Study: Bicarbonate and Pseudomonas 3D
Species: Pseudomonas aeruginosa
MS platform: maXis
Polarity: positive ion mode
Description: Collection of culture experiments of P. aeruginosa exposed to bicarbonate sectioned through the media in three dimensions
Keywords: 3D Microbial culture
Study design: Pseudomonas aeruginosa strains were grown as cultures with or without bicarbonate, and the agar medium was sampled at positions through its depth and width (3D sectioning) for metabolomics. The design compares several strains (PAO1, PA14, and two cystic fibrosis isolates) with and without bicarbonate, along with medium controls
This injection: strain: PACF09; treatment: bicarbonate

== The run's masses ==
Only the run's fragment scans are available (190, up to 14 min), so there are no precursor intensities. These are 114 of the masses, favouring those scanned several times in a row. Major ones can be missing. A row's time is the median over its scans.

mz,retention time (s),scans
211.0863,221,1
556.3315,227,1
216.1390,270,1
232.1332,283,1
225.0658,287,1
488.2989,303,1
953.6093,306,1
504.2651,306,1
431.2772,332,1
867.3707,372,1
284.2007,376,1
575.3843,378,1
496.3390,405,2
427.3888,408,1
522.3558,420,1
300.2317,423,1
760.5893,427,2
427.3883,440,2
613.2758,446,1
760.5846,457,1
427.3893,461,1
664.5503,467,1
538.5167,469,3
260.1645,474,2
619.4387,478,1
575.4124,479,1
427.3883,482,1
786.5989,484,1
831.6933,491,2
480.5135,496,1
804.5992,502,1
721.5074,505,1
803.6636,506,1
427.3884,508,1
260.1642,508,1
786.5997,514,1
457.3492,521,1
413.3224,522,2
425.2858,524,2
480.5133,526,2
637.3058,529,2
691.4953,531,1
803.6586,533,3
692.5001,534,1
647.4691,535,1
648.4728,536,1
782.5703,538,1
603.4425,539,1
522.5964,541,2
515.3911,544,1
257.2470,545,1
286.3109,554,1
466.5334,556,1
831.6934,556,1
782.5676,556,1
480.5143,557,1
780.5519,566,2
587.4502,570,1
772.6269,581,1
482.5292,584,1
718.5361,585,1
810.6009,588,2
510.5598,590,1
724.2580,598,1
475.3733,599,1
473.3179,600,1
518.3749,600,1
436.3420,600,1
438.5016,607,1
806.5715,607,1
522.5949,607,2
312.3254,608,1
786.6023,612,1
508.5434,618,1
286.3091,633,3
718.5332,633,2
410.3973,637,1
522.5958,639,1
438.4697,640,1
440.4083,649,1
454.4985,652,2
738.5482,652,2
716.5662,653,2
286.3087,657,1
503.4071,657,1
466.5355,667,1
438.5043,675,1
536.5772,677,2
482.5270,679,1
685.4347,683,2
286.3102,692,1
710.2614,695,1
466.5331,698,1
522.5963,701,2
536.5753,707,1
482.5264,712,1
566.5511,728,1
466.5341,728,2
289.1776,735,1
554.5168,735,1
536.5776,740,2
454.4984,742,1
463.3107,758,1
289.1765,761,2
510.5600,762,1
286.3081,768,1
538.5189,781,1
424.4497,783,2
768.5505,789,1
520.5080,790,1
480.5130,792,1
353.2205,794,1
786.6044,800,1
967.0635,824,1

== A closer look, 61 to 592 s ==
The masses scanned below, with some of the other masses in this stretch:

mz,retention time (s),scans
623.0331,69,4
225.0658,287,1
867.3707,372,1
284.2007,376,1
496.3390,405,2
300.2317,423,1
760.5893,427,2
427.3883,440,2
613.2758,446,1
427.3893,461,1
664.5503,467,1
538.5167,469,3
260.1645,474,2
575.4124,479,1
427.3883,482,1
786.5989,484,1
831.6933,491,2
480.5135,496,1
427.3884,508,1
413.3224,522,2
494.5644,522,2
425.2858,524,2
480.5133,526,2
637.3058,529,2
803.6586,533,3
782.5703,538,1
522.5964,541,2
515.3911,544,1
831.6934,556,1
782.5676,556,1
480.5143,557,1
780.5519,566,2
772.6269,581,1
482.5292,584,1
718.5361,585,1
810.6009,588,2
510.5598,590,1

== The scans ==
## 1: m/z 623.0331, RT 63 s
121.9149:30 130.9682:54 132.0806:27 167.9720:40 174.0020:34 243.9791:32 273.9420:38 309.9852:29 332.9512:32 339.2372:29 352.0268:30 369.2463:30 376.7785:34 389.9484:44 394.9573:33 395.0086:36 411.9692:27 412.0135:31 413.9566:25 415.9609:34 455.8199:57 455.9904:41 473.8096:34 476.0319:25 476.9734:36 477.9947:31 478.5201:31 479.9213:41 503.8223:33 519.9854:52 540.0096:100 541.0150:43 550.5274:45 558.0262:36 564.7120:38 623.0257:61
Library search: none. No formula scored well. Losses from the precursor: C6H10O4 to 476.9734. Fragments with one fitting formula: 132.0806 C9H10N+.

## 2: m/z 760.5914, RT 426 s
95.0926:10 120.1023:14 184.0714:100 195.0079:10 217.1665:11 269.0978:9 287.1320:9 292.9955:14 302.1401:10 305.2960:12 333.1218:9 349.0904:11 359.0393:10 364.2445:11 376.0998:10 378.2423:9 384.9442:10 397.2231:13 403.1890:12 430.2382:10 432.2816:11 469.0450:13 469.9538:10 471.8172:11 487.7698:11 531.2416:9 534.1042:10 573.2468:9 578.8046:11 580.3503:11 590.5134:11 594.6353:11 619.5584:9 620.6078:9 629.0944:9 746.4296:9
Ion formula probably C42H83NO8P+. A better scan would help confirm this.

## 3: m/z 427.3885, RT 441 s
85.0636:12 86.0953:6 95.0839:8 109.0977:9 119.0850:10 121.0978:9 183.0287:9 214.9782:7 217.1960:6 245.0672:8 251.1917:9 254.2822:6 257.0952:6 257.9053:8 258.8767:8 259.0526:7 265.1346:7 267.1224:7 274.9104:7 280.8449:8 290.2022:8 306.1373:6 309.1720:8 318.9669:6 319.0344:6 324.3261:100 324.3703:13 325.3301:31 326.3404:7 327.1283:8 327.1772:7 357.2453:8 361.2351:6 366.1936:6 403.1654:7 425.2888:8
Ion C25H51N2O3+, likely [M+H]+ of C25H50N2O3; structure open.
Annotated peaks:
- 85.0636 = C5H9O+
- 86.0953 = C5H12N+
- 119.0850 = C9H11+
- 121.0978 = C4H13N2O2+
- 217.1960 = C16H25+
- 254.2822 = C17H36N+
- 324.3261 = C21H42NO+
- 326.3404 = C21H44NO+
Possible structures for C25H50N2O3 [M+H]+ (probability):
- carboxymethyl-dimethyl-[3-(octadecanoylamino)propyl]azanium, CCCCCCCCCCCCCCCCCC(=O)NCCC[N+](C)(C)CC(=O)[O-] (45%)
- CC(C)CCCCCCCCCCCCCCC(=O)NCCC[N+](C)(C)CC(=O)[O-] (8%)
- not listed (47%)

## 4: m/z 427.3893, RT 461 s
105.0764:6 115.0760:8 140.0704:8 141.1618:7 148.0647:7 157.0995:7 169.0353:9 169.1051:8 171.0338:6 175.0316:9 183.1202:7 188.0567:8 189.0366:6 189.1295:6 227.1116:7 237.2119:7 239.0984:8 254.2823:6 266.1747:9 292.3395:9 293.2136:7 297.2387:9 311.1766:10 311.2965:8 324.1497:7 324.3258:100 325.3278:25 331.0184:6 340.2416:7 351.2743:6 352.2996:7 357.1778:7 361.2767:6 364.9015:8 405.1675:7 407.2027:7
Ion formula probably C25H51N2O3+. A better scan would help confirm this.
Annotated peaks:
- 115.0760 = C6H11O2+
- 140.0704 = C7H10NO2+
- 254.2823 = C17H36N+
- 324.3258 = C21H42NO+
Possible structures for C25H50N2O3 [M+H]+ (probability):
- carboxymethyl-dimethyl-[3-(octadecanoylamino)propyl]azanium, CCCCCCCCCCCCCCCCCC(=O)NCCC[N+](C)(C)CC(=O)[O-] (28%)
- CC(C)CCCCCCCCCCCCCCC(=O)NCCC[N+](C)(C)CC(=O)[O-] (7%)
- not listed (65%)

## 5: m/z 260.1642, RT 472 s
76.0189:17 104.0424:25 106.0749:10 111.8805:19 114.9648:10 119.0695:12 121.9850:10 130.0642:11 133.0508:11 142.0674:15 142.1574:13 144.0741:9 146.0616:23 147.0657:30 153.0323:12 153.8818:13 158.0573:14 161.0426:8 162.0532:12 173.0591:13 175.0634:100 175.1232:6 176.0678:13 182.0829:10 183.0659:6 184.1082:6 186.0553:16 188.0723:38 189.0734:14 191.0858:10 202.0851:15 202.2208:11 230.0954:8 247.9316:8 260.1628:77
Tentatively 2-heptyl-3-hydroxy-4(1H)-Quinolone, CCCCCCCc1nc2ccccc2c(O)c1O or a related isomer (C16H21NO2, [M+H]+).

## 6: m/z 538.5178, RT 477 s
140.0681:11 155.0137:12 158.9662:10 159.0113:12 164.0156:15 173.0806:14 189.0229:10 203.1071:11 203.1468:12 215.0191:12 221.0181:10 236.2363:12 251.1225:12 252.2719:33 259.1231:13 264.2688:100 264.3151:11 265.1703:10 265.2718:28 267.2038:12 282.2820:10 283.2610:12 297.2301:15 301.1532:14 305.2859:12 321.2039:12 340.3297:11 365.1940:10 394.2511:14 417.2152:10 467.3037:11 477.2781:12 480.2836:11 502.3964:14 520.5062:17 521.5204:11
Ion C34H68NO3+, likely [M+H]+ of C34H67NO3; structure open. Much of the strong signal is not assigned to this ion.

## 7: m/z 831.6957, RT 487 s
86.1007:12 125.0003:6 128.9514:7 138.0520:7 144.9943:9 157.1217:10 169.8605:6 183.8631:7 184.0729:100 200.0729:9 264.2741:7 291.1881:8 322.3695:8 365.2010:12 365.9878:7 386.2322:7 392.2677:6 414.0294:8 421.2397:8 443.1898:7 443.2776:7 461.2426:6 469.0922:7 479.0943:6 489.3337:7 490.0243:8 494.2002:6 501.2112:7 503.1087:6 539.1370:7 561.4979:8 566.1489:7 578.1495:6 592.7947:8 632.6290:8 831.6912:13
Ion formula probably C47H96N2O7P+.
Annotated peaks:
- 125.0003 = C2H6O4P+
- 157.1217 = C9H17O2+
- 184.0729 = C5H15NO4P+
- 489.3337 = C26H50O6P+
- 561.4979 = C33H70O4P+
- 831.6912 = C47H96N2O7P+ (precursor)

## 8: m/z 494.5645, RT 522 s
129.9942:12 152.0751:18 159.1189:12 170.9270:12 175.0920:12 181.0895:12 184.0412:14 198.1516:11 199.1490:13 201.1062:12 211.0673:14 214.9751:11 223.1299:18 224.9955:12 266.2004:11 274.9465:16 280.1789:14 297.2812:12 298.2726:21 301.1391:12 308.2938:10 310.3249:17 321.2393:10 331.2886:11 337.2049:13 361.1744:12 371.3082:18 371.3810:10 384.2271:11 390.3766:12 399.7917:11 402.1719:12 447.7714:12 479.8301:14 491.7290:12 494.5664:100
Ion formula probably C34H72N+. A better scan would help confirm this. Much of the strong signal is not assigned to this ion.

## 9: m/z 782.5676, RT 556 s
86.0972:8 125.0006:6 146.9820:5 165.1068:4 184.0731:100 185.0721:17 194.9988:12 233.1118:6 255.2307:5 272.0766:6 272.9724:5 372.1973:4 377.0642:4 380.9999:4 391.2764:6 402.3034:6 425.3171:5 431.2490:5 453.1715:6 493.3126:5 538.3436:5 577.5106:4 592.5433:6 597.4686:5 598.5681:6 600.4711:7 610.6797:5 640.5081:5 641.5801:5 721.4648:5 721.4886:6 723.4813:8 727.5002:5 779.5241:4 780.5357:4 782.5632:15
Ion C44H81NO8P+, likely [M+H]+ of C44H80NO8P; structure open. Likely class: Glycerophospholipids.
Annotated peaks:
- 86.0972 = C5H12N+
- 125.0006 = C2H6O4P+
- 184.0731 = C5H15NO4P+
- 255.2307 = C16H31O2+
- 372.1973 = C25H26NO2+
- 600.4711 = C34H67NO5P+
- 640.5081 = C37H71NO5P+
- 782.5632 = C44H81NO8P+ (precursor)

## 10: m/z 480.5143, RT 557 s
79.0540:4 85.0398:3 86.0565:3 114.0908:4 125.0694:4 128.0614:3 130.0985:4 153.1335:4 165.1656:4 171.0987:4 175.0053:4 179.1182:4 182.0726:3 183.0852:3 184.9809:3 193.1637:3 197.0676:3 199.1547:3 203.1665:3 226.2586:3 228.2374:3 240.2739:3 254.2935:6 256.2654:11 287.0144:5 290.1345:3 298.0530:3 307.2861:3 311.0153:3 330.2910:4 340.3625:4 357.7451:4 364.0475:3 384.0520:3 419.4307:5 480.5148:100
Ion formula probably C32H66NO+.

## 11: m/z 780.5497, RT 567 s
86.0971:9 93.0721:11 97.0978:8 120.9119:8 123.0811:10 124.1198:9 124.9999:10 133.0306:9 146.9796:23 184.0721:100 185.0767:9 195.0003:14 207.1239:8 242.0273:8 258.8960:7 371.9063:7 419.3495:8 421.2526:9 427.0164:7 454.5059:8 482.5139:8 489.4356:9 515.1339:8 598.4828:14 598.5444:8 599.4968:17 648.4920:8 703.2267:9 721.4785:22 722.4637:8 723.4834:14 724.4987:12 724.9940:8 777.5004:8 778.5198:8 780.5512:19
Likely the lipid PC 36:5 (C44H78NO8P, [M+H]+).
Annotated peaks:
- 86.0971 = C5H12N+
- 123.0811 = C8H11O+
- 124.9999 = C2H6O4P+
- 184.0721 = C5H15NO4P+
- 207.1239 = C9H19O5+
- 419.3495 = C27H47O3+
- 721.4785 = C41H70O8P+
- 723.4834 = C40H70NO8P+•
- 724.4987 = C41H73O8P+•
- 780.5512 = C44H79NO8P+ (precursor)

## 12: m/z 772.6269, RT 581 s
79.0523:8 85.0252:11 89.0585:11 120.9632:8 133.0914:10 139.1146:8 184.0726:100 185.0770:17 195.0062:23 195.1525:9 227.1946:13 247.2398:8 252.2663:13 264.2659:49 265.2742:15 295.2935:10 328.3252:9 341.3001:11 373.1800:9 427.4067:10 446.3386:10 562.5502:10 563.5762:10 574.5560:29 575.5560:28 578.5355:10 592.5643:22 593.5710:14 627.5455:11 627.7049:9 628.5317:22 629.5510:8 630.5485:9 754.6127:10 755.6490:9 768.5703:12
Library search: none. No formula scored well. Losses from the precursor: H2O to 754.6127, C6H12O6 to 592.5643. Fragments with one fitting formula: 89.0585 C4H9O2+.

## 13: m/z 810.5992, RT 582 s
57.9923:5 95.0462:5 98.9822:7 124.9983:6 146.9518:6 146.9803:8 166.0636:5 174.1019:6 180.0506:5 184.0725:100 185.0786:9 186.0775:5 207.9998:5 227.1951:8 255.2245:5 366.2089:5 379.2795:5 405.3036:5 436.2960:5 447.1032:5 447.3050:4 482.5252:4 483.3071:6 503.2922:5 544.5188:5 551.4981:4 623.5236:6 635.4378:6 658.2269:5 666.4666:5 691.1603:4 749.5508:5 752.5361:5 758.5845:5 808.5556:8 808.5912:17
Likely the lipid PC 38:4 (C46H84NO8P, [M+H]+).
Annotated peaks:
- 57.9923 = CNO2+
- 184.0725 = C5H15NO4P+
- 207.9998 = C5H7NO6P+
- 447.3050 = C27H44O3P+
- 482.5252 = C32H68NO+
- 483.3071 = C23H48O8P+
- 749.5508 = C44H78O7P+

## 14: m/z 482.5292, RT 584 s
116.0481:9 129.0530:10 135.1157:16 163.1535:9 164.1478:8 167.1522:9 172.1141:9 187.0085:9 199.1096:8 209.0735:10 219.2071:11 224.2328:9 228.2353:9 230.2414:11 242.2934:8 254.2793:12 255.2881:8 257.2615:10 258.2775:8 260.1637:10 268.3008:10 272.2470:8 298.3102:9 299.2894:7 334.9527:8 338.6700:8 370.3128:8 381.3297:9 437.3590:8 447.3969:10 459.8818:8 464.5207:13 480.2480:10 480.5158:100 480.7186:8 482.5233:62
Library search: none. Ranked ion formulas (unconfirmed): C32H68NO+, score 0.79. The first would be C32H67NO as [M+H]+. Under C32H68NO+: assigned product ions: 464.5207 C32H66N+, 298.3102 C19H40NO+, 268.3008 C18H38N+, 258.2775 C16H36NO+.

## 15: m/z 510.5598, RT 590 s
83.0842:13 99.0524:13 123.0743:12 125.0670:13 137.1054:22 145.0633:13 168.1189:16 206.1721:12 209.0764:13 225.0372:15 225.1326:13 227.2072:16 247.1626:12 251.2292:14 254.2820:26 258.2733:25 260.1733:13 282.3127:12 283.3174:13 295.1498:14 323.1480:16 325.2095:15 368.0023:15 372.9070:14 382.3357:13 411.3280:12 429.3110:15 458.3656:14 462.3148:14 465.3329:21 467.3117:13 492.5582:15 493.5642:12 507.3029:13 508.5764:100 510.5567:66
Ion formula probably C34H72NO+. A better scan would help confirm this. Much of the strong signal is not assigned to this ion.

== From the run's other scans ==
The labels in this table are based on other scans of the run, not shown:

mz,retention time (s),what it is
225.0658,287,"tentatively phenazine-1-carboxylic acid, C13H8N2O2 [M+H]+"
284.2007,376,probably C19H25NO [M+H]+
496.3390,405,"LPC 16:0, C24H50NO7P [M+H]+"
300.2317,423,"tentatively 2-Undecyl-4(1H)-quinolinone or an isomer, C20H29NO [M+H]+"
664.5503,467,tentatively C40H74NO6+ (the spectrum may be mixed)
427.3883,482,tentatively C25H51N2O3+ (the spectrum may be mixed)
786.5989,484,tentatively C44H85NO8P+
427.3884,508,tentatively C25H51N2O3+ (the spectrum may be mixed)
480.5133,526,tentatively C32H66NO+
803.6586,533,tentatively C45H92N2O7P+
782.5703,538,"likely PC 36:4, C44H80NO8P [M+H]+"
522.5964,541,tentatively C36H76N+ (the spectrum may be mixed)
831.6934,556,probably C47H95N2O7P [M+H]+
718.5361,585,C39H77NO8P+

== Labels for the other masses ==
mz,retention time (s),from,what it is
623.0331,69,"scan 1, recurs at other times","unassigned (perhaps background, or a peak's tail)"
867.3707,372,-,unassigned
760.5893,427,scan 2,tentatively C42H83NO8P+
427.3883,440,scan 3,probably C25H50N2O3 [M+H]+
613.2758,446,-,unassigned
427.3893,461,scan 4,tentatively C25H51N2O3+
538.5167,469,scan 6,probably C34H67NO3 [M+H]+ (the spectrum may be mixed)
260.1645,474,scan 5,"tentatively 2-heptyl-3-hydroxy-4(1H)-Quinolone or an isomer, C16H21NO2 [M+H]+"
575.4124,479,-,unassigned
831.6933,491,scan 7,tentatively C47H96N2O7P+
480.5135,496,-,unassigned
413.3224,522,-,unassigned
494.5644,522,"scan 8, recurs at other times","tentatively C34H72N+ (the spectrum may be mixed) (perhaps background, or a peak's tail)"
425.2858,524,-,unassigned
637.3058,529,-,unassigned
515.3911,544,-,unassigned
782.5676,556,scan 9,probably C44H80NO8P [M+H]+
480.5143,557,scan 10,tentatively C32H66NO+
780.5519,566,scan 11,"likely PC 36:5, C44H78NO8P [M+H]+"
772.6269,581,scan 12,unassigned
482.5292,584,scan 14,unassigned
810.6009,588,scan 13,"likely PC 38:4, C46H84NO8P [M+H]+"
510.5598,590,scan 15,tentatively C34H72NO+ (the spectrum may be mixed)